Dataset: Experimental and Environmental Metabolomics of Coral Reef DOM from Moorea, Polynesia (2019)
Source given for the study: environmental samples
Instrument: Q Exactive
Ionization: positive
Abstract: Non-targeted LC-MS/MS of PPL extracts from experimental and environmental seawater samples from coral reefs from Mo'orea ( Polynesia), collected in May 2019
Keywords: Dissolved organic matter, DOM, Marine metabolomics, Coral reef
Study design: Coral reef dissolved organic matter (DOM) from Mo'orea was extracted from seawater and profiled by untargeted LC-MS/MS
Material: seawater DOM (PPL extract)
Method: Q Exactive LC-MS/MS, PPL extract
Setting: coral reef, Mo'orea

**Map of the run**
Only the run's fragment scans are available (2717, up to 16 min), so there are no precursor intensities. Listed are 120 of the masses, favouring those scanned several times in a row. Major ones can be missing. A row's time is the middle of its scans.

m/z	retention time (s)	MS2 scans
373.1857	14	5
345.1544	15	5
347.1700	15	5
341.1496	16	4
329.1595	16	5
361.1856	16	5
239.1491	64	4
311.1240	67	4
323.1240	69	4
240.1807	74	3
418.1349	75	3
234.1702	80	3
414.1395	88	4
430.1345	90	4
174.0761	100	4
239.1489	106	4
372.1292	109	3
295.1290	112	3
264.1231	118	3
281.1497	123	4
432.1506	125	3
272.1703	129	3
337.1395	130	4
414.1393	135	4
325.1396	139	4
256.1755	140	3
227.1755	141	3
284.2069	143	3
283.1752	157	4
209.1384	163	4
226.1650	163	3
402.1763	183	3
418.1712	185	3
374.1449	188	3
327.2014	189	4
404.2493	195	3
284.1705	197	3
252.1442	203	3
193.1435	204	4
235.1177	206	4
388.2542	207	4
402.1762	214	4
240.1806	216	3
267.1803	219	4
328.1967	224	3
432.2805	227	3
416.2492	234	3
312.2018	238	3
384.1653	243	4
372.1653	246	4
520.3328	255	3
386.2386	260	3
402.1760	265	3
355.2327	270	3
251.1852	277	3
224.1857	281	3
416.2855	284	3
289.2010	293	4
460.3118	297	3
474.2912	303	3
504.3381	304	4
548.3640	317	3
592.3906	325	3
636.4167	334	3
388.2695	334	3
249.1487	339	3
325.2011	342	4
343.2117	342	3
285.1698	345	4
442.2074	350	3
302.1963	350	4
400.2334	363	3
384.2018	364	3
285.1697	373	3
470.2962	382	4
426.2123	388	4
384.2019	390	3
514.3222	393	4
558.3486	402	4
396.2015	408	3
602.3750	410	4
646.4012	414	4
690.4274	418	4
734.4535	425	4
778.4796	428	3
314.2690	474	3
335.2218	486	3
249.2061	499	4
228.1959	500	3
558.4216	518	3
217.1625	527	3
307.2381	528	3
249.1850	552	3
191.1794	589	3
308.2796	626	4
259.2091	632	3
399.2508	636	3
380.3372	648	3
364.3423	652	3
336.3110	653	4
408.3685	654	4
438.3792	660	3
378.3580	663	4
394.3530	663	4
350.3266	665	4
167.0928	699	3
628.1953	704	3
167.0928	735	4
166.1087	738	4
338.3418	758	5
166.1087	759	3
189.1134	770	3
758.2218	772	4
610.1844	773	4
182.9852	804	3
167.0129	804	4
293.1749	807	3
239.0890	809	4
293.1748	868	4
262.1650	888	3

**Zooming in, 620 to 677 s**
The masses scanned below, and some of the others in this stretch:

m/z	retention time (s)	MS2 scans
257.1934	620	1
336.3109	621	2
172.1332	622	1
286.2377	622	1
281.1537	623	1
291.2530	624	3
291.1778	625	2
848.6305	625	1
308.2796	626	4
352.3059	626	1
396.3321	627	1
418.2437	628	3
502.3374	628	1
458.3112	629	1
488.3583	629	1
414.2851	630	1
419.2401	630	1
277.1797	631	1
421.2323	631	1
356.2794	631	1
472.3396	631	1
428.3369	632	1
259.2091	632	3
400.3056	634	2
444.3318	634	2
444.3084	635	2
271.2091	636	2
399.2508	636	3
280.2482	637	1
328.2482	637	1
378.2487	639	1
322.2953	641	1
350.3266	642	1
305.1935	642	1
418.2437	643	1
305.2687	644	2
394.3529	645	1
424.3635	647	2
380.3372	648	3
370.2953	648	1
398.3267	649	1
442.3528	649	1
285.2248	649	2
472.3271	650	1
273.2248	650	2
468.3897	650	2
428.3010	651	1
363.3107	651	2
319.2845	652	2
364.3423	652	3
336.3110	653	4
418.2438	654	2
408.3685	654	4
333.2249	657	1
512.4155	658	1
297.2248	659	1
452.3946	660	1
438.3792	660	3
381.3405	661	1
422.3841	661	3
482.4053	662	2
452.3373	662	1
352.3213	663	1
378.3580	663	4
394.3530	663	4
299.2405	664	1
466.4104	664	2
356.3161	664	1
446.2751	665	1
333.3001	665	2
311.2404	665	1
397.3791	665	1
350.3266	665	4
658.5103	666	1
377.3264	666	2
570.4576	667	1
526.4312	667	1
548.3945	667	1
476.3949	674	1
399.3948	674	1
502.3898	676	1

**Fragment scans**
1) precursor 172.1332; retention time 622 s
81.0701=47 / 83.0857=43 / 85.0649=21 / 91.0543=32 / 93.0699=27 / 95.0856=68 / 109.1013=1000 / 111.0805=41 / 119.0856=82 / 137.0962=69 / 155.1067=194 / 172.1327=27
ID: C9H18NO2+; most likely C9H14O2 as [M+NH4]+. No structure assigned.
Peak formulas, by exact mass:
- 81.0701 = C6H9+ (C3H9NO2 lost)
- 83.0857 = C6H11+ (C3H7NO2 lost)
- 95.0856 = C7H11+ (C2H7NO2 lost)
- 109.1013 = C8H13+ (CH5NO2 lost)
- 111.0805 = C7H11O+ (C2H7NO lost)
- 119.0856 = C9H11+ (2 H2O + NH3 lost)
- 137.0962 = C9H13O+ (H2O + NH3 lost)
- 155.1067 = C9H15O2+ (NH3 lost)
- 172.1327 = C9H18NO2+ (precursor)

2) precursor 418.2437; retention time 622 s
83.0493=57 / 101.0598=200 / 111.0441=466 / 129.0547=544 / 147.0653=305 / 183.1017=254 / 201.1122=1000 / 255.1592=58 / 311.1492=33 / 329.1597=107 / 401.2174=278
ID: C20H32O8, [M+NH4]+: (AA-BD)2 cylic or an isomer (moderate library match). C1CCCOC(=O)CCCCC(=O)OCCCCOC(=O)CCCCC(=O)O1.
Peak formulas, by exact mass:
- 83.0493 = C5H7O+
- 101.0598 = C5H9O2+
- 111.0441 = C6H7O2+
- 129.0547 = C6H9O3+
- 147.0653 = C6H11O4+
- 183.1017 = C10H15O3+
- 201.1122 = C10H17O4+
- 255.1592 = C14H23O4+
- 401.2174 = C20H33O8+ (NH3 lost)

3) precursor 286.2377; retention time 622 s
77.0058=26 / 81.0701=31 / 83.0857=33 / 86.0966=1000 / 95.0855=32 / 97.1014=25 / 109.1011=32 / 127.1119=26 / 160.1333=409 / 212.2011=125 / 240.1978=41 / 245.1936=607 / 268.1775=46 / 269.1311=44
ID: C16H32NO3+; most likely C16H31NO3 as [M+H]+. No structure assigned. Likely class: Carboxylic acids and derivatives.
Peak formulas, by exact mass:
- 86.0966 = C5H12N+
- 160.1333 = C8H18NO2+
- 212.2011 = C13H26NO+ (C3H6O2 lost)
Candidates for C16H31NO3 [M+H]+, with the chance of each:
- Leu-C10:0, CCCCCCCCCC(=O)NC(CC(C)C)C(=O)O: 0.21
- ethyl (2S)-4-methyl-2-(octanoylamino)pentanoate, CCCCCCCC(=O)NC(CC(C)C)C(=O)OCC: 0.13
- 2-(decanoylamino)hexanoic acid, CCCCCCCCCC(=O)NC(CCCC)C(=O)O: 0.04
- not listed: 0.62

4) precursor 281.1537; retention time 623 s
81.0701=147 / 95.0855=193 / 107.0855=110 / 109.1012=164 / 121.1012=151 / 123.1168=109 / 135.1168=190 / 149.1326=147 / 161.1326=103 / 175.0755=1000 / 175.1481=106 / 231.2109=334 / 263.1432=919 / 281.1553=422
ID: Ion formula C19H21O2+; adduct and structure open.
Peak formulas, by exact mass:
- 81.0701 = C6H9+
- 95.0855 = C7H11+
- 107.0855 = C8H11+
- 109.1012 = C8H13+
- 121.1012 = C9H13+
- 123.1168 = C9H15+
- 135.1168 = C10H15+
- 149.1326 = C11H17+
- 161.1326 = C12H17+
- 175.0755 = C11H11O2+
- 263.1432 = C19H19O+ (H2O lost)
- 281.1553 = C19H21O2+ (precursor)

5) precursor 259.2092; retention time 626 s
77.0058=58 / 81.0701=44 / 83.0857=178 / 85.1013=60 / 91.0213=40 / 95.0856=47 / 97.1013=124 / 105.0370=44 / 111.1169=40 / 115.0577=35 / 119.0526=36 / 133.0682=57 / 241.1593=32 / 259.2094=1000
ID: C15H31OS+; most likely C15H30OS as [M+H]+. No structure assigned.
Peak formulas, by exact mass:
- 77.0058 = C2H5OS+
- 81.0701 = C6H9+
- 83.0857 = C6H11+
- 85.1013 = C6H13+
- 91.0213 = C3H7OS+
- 95.0856 = C7H11+
- 97.1013 = C7H13+
- 105.0370 = C4H9OS+
- 111.1169 = C8H15+
- 115.0577 = C6H11S+
- 119.0526 = C5H11OS+
- 133.0682 = C6H13OS+
- 259.2094 = C15H31OS+ (precursor)

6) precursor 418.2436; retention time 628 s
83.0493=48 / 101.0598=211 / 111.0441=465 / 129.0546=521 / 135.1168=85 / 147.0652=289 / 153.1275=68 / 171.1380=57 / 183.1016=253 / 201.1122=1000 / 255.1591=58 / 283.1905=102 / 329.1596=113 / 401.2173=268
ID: Ion formula C20H36NO8+; adduct and structure open.
Peak formulas, by exact mass:
- 83.0493 = C5H7O+
- 101.0598 = C5H9O2+
- 111.0441 = C6H7O2+
- 129.0546 = C6H9O3+
- 135.1168 = C10H15+
- 147.0652 = C6H11O4+
- 153.1275 = C10H17O+
- 171.1380 = C10H19O2+
- 183.1016 = C10H15O3+
- 201.1122 = C10H17O4+
- 255.1591 = C14H23O4+
- 283.1905 = C16H27O4+
- 329.1596 = C16H25O7+ (C4H11NO lost)
- 401.2173 = C20H33O8+ (NH3 lost)

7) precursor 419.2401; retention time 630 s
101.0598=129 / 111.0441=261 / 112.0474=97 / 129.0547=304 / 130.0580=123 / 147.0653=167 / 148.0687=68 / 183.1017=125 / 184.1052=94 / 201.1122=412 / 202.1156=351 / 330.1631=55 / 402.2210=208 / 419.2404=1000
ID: C22H36NaO6+; most likely C22H36O6 as [M+Na]+. No structure assigned. Another ion of the same compound would help confirm this.
Peak formulas, by exact mass:
- 101.0598 = C5H9O2+
- 111.0441 = C6H7O2+
- 129.0547 = C6H9O3+
- 147.0653 = C6H11O4+
- 183.1017 = C10H15O3+
- 201.1122 = C10H17O4+
- 419.2404 = C22H36NaO6+ (precursor)

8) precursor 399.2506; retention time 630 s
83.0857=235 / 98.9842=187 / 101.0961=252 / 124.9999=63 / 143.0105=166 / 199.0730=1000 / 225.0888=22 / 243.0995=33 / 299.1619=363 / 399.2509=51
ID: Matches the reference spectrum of Tri(butoxyethyl)phosphate. Formula C18H39O7P, ion [M+H]+, structure CCCCOCCOP(=O)(OCCOCCCC)OCCOCCCC. A positional isomer or stereoisomer could give the same spectrum. (Organic acids and derivatives / Organic phosphoric acids and derivatives).
Peak formulas, by exact mass:
- 83.0857 = C6H11+
- 98.9842 = H4O4P+
- 101.0961 = C6H13O+ (piece *CCOCCCC)
- 124.9999 = C2H6O4P+
- 143.0105 = C2H8O5P+
- 199.0730 = C6H16O5P+
- 225.0888 = C8H18O5P+
- 243.0995 = C8H20O6P+
- 299.1619 = C12H28O6P+ (piece *OP(=O)(OCCOCCCC)OCCOCCCC)
- 399.2509 = C18H40O7P+ (precursor)

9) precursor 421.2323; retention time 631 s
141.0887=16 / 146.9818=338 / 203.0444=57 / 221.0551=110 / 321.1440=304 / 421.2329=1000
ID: C18H39NaO7P+; most likely C18H39O7P as [M+Na]+. No structure assigned. Likely class: Organic phosphoric acids and derivatives.
Peak formulas, by exact mass:
- 141.0887 = C6H14NaO2+
- 146.9818 = C2H5NaO4P+
- 203.0444 = C6H13NaO4P+
- 221.0551 = C6H15NaO5P+
- 321.1440 = C12H27NaO6P+
- 421.2329 = C18H39NaO7P+ (precursor)
Candidates for C18H39O7P [M+Na]+, with the chance of each:
- Tri(butoxyethyl)phosphate, CCCCOCCOP(=O)(OCCOCCCC)OCCOCCCC: 0.17
- not listed: 0.83

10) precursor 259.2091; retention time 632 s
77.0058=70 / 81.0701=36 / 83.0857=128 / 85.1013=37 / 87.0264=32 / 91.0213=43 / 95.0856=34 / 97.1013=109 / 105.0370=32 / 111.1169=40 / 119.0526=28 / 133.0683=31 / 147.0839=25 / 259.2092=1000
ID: C15H31OS+; most likely C15H30OS as [M+H]+. No structure assigned.
Peak formulas, by exact mass:
- 77.0058 = C2H5OS+
- 81.0701 = C6H9+
- 83.0857 = C6H11+
- 85.1013 = C6H13+
- 87.0264 = C4H7S+
- 91.0213 = C3H7OS+
- 95.0856 = C7H11+
- 97.1013 = C7H13+
- 105.0370 = C4H9OS+
- 111.1169 = C8H15+
- 119.0526 = C5H11OS+
- 133.0683 = C6H13OS+
- 147.0839 = C7H15OS+
- 259.2092 = C15H31OS+ (precursor)

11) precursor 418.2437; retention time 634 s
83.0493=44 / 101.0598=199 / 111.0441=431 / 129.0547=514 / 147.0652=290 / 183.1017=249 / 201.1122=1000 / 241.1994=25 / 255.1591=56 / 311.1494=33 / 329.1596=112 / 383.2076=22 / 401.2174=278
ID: Level 3: C20H32O8 | [M+NH4]+ | (AA-BD)2 cylic or isomer | O=C1CCCCC(=O)OCCCCOC(=O)CCCCC(=O)OCCCCO1.
Peak formulas, by exact mass:
- 83.0493 = C5H7O+
- 101.0598 = C5H9O2+
- 111.0441 = C6H7O2+
- 129.0547 = C6H9O3+
- 147.0652 = C6H11O4+
- 183.1017 = C10H15O3+
- 201.1122 = C10H17O4+
- 255.1591 = C14H23O4+
- 401.2174 = C20H33O8+ (NH3 lost)

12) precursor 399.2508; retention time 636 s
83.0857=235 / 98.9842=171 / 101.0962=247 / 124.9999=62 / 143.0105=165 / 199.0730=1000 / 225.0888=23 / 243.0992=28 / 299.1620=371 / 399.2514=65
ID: Level 2: Tri(butoxyethyl)phosphate | C18H39O7P | [M+H]+ | CCCCOCCOP(=O)(OCCOCCCC)OCCOCCCC Regioisomers cannot be ruled out by MS2. Class: Organic phosphoric acids and derivatives.
Peak formulas, by exact mass:
- 83.0857 = C6H11+
- 98.9842 = H4O4P+
- 101.0962 = C6H13O+ (piece *CCOCCCC)
- 124.9999 = C2H6O4P+
- 143.0105 = C2H8O5P+
- 199.0730 = C6H16O5P+
- 225.0888 = C8H18O5P+
- 243.0992 = C8H20O6P+
- 299.1620 = C12H28O6P+ (piece *OP(=O)(OCCOCCCC)OCCOCCCC)
- 399.2514 = C18H40O7P+ (precursor)

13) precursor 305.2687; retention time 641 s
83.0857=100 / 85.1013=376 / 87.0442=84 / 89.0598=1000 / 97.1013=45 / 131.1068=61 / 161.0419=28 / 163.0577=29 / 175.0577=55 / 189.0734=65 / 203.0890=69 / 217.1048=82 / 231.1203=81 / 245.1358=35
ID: C17H37O4+; most likely C17H36O4 as [M+H]+. No structure assigned. Likely class: Organooxygen compounds.
Peak formulas, by exact mass:
- 83.0857 = C6H11+
- 85.1013 = C6H13+
- 87.0442 = C4H7O2+
- 97.1013 = C7H13+
- 131.1068 = C7H15O2+
Candidates for C17H36O4 [M+H]+, with the chance of each:
- CCCCCCCCCCOCCOCCOCC(C)O (in silico): 0.17
- CCCCCCCCCCOCCOCCOCCCO (in silico): 0.03
- not listed: 0.80

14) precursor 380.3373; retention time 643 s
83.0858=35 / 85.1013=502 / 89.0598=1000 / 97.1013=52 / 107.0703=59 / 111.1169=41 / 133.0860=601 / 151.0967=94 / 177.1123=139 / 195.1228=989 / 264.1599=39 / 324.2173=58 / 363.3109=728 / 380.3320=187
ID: [M+NH4]+ of C20H42O5; probably 3,6,9,12-Tetraoxatetracosan-1-ol, CCCCCCCCCCCCOCCOCCOCCOCCO or a near isomer. Likely class: Organooxygen compounds.
Peak formulas, by exact mass:
- 85.1013 = C6H13+
- 97.1013 = C7H13+
- 107.0703 = C4H11O3+
- 111.1169 = C8H15+
- 151.0967 = C6H15O4+
- 195.1228 = C8H19O5+
- 363.3109 = C20H43O5+ (NH3 lost)

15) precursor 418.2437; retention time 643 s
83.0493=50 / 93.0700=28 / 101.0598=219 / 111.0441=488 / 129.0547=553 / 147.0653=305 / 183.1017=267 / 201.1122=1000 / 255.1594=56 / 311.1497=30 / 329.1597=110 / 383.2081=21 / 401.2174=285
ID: Tentative: (AA-BD)2 cylic (C20H32O8, [M+NH4]+), O=C1CCCCC(=O)OCCCCOC(=O)CCCCC(=O)OCCCCO1, or a close isomer.
Peak formulas, by exact mass:
- 83.0493 = C5H7O+
- 101.0598 = C5H9O2+
- 111.0441 = C6H7O2+
- 129.0547 = C6H9O3+
- 147.0653 = C6H11O4+
- 183.1017 = C10H15O3+
- 201.1122 = C10H17O4+
- 255.1594 = C14H23O4+
- 401.2174 = C20H33O8+ (NH3 lost)

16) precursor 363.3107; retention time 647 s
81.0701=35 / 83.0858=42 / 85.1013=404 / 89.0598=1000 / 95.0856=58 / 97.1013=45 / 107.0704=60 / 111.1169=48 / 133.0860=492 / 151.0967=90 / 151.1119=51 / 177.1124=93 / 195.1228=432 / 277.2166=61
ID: Comes out with scan 14, and the two masses fit one molecule, C20H42O5, as [M+NH4]+ there and [M+H]+ here. That would make the ion C20H43O5+.
Peak formulas, by exact mass:
- 83.0858 = C6H11+
- 85.1013 = C6H13+
- 95.0856 = C7H11+
- 97.1013 = C7H13+
- 107.0704 = C4H11O3+
- 111.1169 = C8H15+
- 151.0967 = C6H15O4+
- 151.1119 = C10H15O+
- 195.1228 = C8H19O5+

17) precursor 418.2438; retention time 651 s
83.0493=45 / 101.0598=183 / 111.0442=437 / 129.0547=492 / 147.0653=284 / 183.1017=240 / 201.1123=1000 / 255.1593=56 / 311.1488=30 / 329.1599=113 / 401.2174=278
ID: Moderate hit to (AA-BD)2 cylic, O=C1CCCCC(=O)OCCCCOC(=O)CCCCC(=O)OCCCCO1; C20H32O8 as [M+NH4]+. The formula is firmer than the structure.
Peak formulas, by exact mass:
- 83.0493 = C5H7O+
- 101.0598 = C5H9O2+
- 111.0442 = C6H7O2+
- 129.0547 = C6H9O3+
- 147.0653 = C6H11O4+
- 183.1017 = C10H15O3+
- 201.1123 = C10H17O4+
- 255.1593 = C14H23O4+
- 401.2174 = C20H33O8+ (NH3 lost)

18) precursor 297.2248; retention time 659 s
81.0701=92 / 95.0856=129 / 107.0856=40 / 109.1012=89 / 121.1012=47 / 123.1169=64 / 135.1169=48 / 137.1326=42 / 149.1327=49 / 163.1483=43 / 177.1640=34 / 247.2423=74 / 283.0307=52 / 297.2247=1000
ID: By mass alone: 163.1483 C12H19+, 149.1327 C11H17+, 137.1326 C10H17+, 135.1169 C10H15+, 123.1169 C9H15+, 121.1012 C9H13+, 109.1012 C8H13+, 107.0856 C8H11+, 95.0856 C7H11+, 81.0701 C6H9+. No formula scored well. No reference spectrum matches.

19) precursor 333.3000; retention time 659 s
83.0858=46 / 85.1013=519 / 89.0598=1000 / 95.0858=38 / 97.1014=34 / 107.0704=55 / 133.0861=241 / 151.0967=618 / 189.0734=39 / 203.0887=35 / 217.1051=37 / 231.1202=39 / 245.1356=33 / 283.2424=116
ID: Ion formula C19H41O4+; adduct and structure open. Likely class: Organooxygen compounds.
Peak formulas, by exact mass:
- 83.0858 = C6H11+
- 85.1013 = C6H13+
- 107.0704 = C4H11O3+
- 151.0967 = C6H15O4+

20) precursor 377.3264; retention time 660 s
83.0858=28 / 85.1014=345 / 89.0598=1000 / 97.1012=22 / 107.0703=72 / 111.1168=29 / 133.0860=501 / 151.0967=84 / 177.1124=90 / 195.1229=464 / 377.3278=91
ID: Ion formula C21H45O5+; adduct and structure open. Likely class: Organooxygen compounds.
Peak formulas, by exact mass:
- 85.1014 = C6H13+
- 107.0703 = C4H11O3+
- 151.0967 = C6H15O4+
- 195.1229 = C8H19O5+
- 377.3278 = C21H45O5+ (precursor)

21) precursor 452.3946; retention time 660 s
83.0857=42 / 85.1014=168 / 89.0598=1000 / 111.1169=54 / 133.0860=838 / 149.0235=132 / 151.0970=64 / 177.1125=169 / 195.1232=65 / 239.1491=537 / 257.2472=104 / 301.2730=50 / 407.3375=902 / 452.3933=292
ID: [M+NH4]+ of C24H50O6; a weak lead is CCCCCCCCCCCCCCOCCOCCOCCOCCOCCO or something close to it. Likely class: Organooxygen compounds.
Peak formulas, by exact mass:
- 83.0857 = C6H11+
- 85.1014 = C6H13+
- 111.1169 = C8H15+
- 151.0970 = C6H15O4+
- 195.1232 = C8H19O5+
- 239.1491 = C10H23O6+
- 407.3375 = C22H47O6+ (C2H7N lost)
- 452.3933 = C24H54NO6+ (precursor)

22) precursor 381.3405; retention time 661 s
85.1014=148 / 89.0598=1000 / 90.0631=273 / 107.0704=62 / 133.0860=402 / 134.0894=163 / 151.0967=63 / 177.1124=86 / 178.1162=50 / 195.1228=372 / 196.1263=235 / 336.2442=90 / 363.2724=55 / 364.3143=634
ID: [M+NH4]+ of C20H42O5; a weak lead is 3,6,9,12-Tetraoxatetracosan-1-ol, CCCCCCCCCCCCOCCOCCOCCOCCO or something close to it. Likely class: Organooxygen compounds. The selected precursor is its M+1 isotope peak.

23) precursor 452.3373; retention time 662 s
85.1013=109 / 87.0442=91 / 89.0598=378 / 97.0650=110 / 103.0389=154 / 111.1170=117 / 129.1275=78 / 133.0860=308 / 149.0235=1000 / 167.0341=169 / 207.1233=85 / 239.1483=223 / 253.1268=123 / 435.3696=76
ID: Tentative composition C26H46NO5+.
Peak formulas, by exact mass:
- 85.1013 = C6H13+
- 87.0442 = C4H7O2+
- 97.0650 = C6H9O+
- 103.0389 = C4H7O3+
- 111.1170 = C8H15+
- 129.1275 = C8H17O+
- 149.0235 = C8H5O3+
- 167.0341 = C8H7O4+
- 207.1233 = C9H19O5+

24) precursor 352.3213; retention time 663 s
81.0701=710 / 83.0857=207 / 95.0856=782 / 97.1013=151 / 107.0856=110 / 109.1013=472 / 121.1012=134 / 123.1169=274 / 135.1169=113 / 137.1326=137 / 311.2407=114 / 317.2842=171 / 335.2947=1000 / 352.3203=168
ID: Ion formula C22H42NO2+; adduct and structure open.
Peak formulas, by exact mass:
- 81.0701 = C6H9+
- 83.0857 = C6H11+
- 95.0856 = C7H11+
- 97.1013 = C7H13+
- 107.0856 = C8H11+
- 109.1013 = C8H13+
- 121.1012 = C9H13+
- 123.1169 = C9H15+
- 135.1169 = C10H15+
- 137.1326 = C10H17+
- 317.2842 = C22H37O+ (H2O + NH3 lost)
- 335.2947 = C22H39O2+ (NH3 lost)
- 352.3203 = C22H42NO2+ (precursor)

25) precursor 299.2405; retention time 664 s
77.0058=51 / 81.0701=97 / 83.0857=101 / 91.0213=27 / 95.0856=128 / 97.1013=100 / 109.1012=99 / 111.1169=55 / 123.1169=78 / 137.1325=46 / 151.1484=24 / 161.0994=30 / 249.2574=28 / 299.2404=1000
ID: C18H35OS+; most likely C18H34OS as [M+H]+. No structure assigned.
Peak formulas, by exact mass:
- 77.0058 = C2H5OS+
- 81.0701 = C6H9+
- 83.0857 = C6H11+
- 91.0213 = C3H7OS+
- 95.0856 = C7H11+
- 97.1013 = C7H13+
- 109.1012 = C8H13+
- 111.1169 = C8H15+
- 123.1169 = C9H15+
- 137.1325 = C10H17+
- 151.1484 = C11H19+
- 161.0994 = C8H17OS+
- 249.2574 = C18H33+ (H2OS lost)
- 299.2404 = C18H35OS+ (precursor)

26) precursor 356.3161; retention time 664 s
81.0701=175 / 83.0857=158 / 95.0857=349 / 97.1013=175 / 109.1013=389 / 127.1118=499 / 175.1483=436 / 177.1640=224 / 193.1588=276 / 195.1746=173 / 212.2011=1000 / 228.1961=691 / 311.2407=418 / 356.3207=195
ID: Ion formula C21H42NO3+; adduct and structure open.
Peak formulas, by exact mass:
- 81.0701 = C6H9+
- 83.0857 = C6H11+
- 95.0857 = C7H11+
- 97.1013 = C7H13+
- 109.1013 = C8H13+
- 127.1118 = C8H15O+
- 175.1483 = C13H19+
- 177.1640 = C13H21+
- 193.1588 = C13H21O+
- 195.1746 = C13H23O+
- 212.2011 = C13H26NO+
- 228.1961 = C13H26NO2+

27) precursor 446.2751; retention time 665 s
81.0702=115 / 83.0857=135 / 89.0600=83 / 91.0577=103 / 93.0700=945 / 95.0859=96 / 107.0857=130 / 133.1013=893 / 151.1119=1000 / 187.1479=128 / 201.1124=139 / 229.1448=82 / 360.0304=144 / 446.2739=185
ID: C22H40NO8+; most likely C22H36O8 as [M+NH4]+. No structure assigned.
Peak formulas, by exact mass:
- 81.0702 = C6H9+
- 83.0857 = C6H11+
- 89.0600 = C4H9O2+
- 93.0700 = C7H9+
- 95.0859 = C7H11+
- 107.0857 = C8H11+
- 133.1013 = C10H13+
- 151.1119 = C10H15O+
- 187.1479 = C14H19+
- 201.1124 = C10H17O4+
- 446.2739 = C22H40NO8+ (precursor)

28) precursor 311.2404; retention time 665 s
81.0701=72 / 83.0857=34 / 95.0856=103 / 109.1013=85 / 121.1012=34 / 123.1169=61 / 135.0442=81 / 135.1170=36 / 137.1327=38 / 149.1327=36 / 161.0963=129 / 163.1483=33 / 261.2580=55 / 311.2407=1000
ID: By mass alone: 163.1483 C12H19+, 149.1327 C11H17+, 137.1327 C10H17+, 135.1170 C10H15+, 123.1169 C9H15+, 121.1012 C9H13+, 109.1013 C8H13+, 95.0856 C7H11+, 83.0857 C6H11+, 81.0701 C6H9+. Tentative formulas, best first: C19H35OS+, score 0.38. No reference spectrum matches.

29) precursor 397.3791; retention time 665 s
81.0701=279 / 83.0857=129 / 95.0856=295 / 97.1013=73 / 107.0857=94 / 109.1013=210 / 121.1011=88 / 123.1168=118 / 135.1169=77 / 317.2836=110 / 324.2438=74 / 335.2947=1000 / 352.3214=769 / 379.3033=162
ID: Precursor loses C2H7N to 352.3214. By mass alone: 135.1169 C10H15+, 123.1168 C9H15+, 121.1011 C9H13+, 109.1013 C8H13+, 107.0857 C8H11+, 97.1013 C7H13+, 95.0856 C7H11+, 83.0857 C6H11+, 81.0701 C6H9+. Tentative formulas, best first: C24H49N2O2+, score 0.14. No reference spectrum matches.

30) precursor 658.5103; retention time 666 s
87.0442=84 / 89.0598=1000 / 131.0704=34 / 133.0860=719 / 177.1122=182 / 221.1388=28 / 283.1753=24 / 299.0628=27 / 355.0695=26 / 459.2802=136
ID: C33H72NO11+; most likely C33H68O11 as [M+NH4]+. No structure assigned. Likely class: Organooxygen compounds.
Peak formulas, by exact mass:
- 87.0442 = C4H7O2+
- 89.0598 = C4H9O2+
- 133.0860 = C6H13O3+
- 177.1122 = C8H17O4+
- 459.2802 = C20H43O11+
Candidates for C33H68O11 [M+NH4]+, with the chance of each:
- C13-Alcohol-10-ethoxylate, CCCCCCCCCCCCCOCCOCCOCCOCCOCCOCCOCCOCCOCCOCCO: 0.23
- CCCCCCCCCCCC(C)OCCOCCOCCOCCOCCOCCOCCOCCOCCOCCO: 0.20
- CC(C)CCCCCCCCCCOCCOCCOCCOCCOCCOCCOCCOCCOCCOCCO: 0.05
- not listed: 0.52

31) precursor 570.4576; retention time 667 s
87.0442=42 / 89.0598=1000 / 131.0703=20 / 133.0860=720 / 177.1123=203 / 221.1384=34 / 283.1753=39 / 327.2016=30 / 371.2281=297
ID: C29H64NO9+; most likely C29H60O9 as [M+NH4]+. No structure assigned. Likely class: Organooxygen compounds.
Peak formulas, by exact mass:
- 87.0442 = C4H7O2+
- 89.0598 = C4H9O2+
- 133.0860 = C6H13O3+
- 177.1123 = C8H17O4+
- 371.2281 = C16H35O9+
Candidates for C29H60O9 [M+NH4]+, with the chance of each:
- CCCCCCCCCCCC(C)OCCOCCOCCOCCOCCOCCOCCOCCO: 0.26
- CCCCCCCCCCCCCOCCOCCOCCOCCOCCOCCOCCOCCO: 0.14
- CCCCCCCCCCC(CC)OCCOCCOCCOCCOCCOCCOCCOCCO (in silico): 0.04
- CCCCCCC(CCCCCC)OCCOCCOCCOCCOCCOCCOCCOCCO (in silico): 0.03
- not listed: 0.53

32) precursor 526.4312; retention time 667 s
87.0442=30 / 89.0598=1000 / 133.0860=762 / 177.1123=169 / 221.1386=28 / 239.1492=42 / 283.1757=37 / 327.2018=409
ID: C27H60NO8+; most likely C27H56O8 as [M+NH4]+. No structure assigned. Likely class: Organooxygen compounds.
Peak formulas, by exact mass:
- 239.1492 = C10H23O6+
- 327.2018 = C14H31O8+
Candidates for C27H56O8 [M+NH4]+, with the chance of each:
- CCCCCCCCCCCCCOCCOCCOCCOCCOCCOCCOCCO: 0.19
- CCCCCCCCCCCC(C)OCCOCCOCCOCCOCCOCCOCCO (in silico): 0.10
- not listed: 0.71

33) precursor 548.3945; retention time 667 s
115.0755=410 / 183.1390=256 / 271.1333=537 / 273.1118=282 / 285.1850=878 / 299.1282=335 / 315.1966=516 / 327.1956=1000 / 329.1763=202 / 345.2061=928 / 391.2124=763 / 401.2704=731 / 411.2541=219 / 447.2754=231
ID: By mass alone: 115.0755 C6H11O2+. No formula scored well. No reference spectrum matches.

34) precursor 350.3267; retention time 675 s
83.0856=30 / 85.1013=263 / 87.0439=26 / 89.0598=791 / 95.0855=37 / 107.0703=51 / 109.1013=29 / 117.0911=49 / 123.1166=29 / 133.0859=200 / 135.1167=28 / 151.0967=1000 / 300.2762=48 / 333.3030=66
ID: [M+NH4]+ of C19H40O4; a weak lead is 2-[2-(2-tridecoxyethoxy)ethoxy]ethanol, CCCCCCCCCCCCCOCCOCCOCCO or something close to it. Likely class: Organooxygen compounds.
Peak formulas, by exact mass:
- 85.1013 = C6H13+
- 107.0703 = C4H11O3+
- 117.0911 = C6H13O2+
- 151.0967 = C6H15O4+

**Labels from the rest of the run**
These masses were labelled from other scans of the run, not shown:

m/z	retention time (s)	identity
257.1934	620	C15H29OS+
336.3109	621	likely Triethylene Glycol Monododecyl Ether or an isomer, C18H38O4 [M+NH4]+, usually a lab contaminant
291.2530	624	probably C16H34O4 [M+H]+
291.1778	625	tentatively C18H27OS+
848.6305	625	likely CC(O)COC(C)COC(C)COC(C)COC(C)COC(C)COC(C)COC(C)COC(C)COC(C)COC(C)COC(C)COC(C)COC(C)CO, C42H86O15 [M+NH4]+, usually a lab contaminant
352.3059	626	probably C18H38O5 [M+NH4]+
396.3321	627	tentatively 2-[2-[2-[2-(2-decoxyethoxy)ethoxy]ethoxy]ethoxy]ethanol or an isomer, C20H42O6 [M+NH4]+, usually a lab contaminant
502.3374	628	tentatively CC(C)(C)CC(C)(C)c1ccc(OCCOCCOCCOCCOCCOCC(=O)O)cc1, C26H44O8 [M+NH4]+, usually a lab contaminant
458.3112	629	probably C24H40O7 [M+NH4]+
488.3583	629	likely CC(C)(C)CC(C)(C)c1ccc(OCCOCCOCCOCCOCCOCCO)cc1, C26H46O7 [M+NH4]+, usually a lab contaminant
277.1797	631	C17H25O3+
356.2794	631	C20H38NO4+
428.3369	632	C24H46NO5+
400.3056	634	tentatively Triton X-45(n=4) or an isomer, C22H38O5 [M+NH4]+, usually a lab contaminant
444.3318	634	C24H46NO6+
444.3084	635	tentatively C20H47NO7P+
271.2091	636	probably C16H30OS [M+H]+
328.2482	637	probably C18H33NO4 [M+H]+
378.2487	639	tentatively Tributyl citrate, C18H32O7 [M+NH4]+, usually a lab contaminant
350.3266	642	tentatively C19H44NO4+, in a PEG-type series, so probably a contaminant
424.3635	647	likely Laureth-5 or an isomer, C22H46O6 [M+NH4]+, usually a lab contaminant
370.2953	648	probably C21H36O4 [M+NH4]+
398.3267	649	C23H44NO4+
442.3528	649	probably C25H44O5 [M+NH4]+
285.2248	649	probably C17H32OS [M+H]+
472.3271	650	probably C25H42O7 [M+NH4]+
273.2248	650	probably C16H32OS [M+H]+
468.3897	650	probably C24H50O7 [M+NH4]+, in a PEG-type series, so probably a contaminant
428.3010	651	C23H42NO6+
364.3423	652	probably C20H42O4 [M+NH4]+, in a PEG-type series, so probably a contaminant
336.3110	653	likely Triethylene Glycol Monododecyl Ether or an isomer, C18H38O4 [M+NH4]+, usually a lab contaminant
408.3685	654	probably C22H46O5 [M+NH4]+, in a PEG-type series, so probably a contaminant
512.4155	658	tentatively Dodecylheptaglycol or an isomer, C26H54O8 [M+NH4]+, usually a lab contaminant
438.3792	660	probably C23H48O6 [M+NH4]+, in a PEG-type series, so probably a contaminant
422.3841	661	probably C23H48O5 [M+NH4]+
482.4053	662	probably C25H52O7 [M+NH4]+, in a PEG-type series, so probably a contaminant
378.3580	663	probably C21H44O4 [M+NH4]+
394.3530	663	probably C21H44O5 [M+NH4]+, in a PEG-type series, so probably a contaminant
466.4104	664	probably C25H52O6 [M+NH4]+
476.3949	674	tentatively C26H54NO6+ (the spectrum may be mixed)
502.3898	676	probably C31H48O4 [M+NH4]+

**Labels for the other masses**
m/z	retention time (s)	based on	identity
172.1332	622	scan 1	probably C9H14O2 [M+NH4]+
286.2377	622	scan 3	probably C16H31NO3 [M+H]+
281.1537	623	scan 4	C19H21O2+
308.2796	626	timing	probably [M+NH4]+ of the molecule that gives 291.2530 (C16H34O4)
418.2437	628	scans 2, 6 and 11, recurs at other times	tentatively (AA-BD)2 cylic or an isomer, C20H32O8 [M+NH4]+, usually a lab contaminant (perhaps background, or a peak's tail)
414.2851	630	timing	probably [M+NH4]+ of the molecule that gives 419.2401 (C22H36O6)
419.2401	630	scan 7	probably C22H36O6 [M+Na]+
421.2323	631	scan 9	probably C18H39O7P [M+Na]+
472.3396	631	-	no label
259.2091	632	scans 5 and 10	probably C15H30OS [M+H]+
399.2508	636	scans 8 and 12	putatively Tri(butoxyethyl)phosphate, C18H39O7P [M+H]+, usually a lab contaminant
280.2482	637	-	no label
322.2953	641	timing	probably [M+NH4]+ of the molecule that gives 305.2687 (C17H36O4)
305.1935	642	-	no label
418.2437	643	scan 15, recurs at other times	tentatively (AA-BD)2 cylic or an isomer, C20H32O8 [M+NH4]+, usually a lab contaminant (perhaps background, or a peak's tail)
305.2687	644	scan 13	probably C17H36O4 [M+H]+
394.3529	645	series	probably a PEG-type polymer or detergent, in a series 44.026 Da apart in neutral mass
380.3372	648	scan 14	likely 3,6,9,12-Tetraoxatetracosan-1-ol or an isomer, C20H42O5 [M+NH4]+, usually a lab contaminant
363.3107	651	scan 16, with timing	probably [M+H]+ of the molecule that gives 380.3372 (likely 3,6,9,12-Tetraoxatetracosan-1-ol or an isomer), usually a lab contaminant
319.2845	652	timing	probably [M+H]+ of the molecule that gives 336.3110 (likely Triethylene Glycol Monododecyl Ether or an isomer), usually a lab contaminant
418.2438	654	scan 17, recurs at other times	tentatively (AA-BD)2 cylic or an isomer, C20H32O8 [M+NH4]+, usually a lab contaminant (perhaps background, or a peak's tail)
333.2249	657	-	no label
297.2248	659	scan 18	no label
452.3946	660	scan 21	tentatively CCCCCCCCCCCCCCOCCOCCOCCOCCOCCO or an isomer, C24H50O6 [M+NH4]+, usually a lab contaminant
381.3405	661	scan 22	perhaps an isotope peak of C20H46NO5+
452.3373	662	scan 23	tentatively C26H46NO5+
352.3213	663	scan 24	C22H42NO2+
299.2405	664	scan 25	probably C18H34OS [M+H]+
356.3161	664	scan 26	C21H42NO3+
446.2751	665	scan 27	probably C22H36O8 [M+NH4]+
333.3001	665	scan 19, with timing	probably [M+H]+ of the molecule that gives 350.3266 (tentatively 2-[2-(2-tridecoxyethoxy)ethoxy]ethanol or an isomer), usually a lab contaminant
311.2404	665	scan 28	no label
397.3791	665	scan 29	no label
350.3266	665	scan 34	tentatively 2-[2-(2-tridecoxyethoxy)ethoxy]ethanol or an isomer, C19H40O4 [M+NH4]+, usually a lab contaminant
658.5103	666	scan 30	probably C33H68O11 [M+NH4]+
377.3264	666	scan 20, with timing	probably [M+H]+ of the molecule that gives 394.3530 (C21H44O5), in a PEG-type series, so probably a contaminant
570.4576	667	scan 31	probably C29H60O9 [M+NH4]+, in a PEG-type series, so probably a contaminant
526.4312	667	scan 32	probably C27H56O8 [M+NH4]+, in a PEG-type series, so probably a contaminant
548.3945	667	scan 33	no label
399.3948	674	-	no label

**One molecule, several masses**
- At 624 s, 2 masses probably come from one molecule, C16H34O4: 291.2530 [M+H]+ and 308.2796 [M+NH4]+.
- At 630 s, 2 masses probably come from one molecule, C22H36O6: 419.2401 [M+Na]+ and 414.2851 [M+NH4]+.
- At 644 s, 2 masses probably come from one molecule, C17H36O4: 305.2687 [M+H]+ and 322.2953 [M+NH4]+.
- At 648 s, 2 masses probably come from one molecule, likely 3,6,9,12-Tetraoxatetracosan-1-ol or an isomer (C20H42O5), usually a lab contaminant: 380.3372 [M+NH4]+ and 363.3107 [M+H]+.
- At 653 s, 2 masses probably come from one molecule, likely Triethylene Glycol Monododecyl Ether or an isomer (C18H38O4), usually a lab contaminant: 336.3110 [M+NH4]+ and 319.2845 [M+H]+.
- At 663 s, 2 masses probably come from one molecule, C21H44O5, in a PEG-type series, so probably a contaminant: 394.3530 [M+NH4]+ and 377.3264 [M+H]+.
- At 665 s, 2 masses probably come from one molecule, tentatively 2-[2-(2-tridecoxyethoxy)ethoxy]ethanol or an isomer (C19H40O4), usually a lab contaminant: 350.3266 [M+NH4]+ and 333.3001 [M+H]+.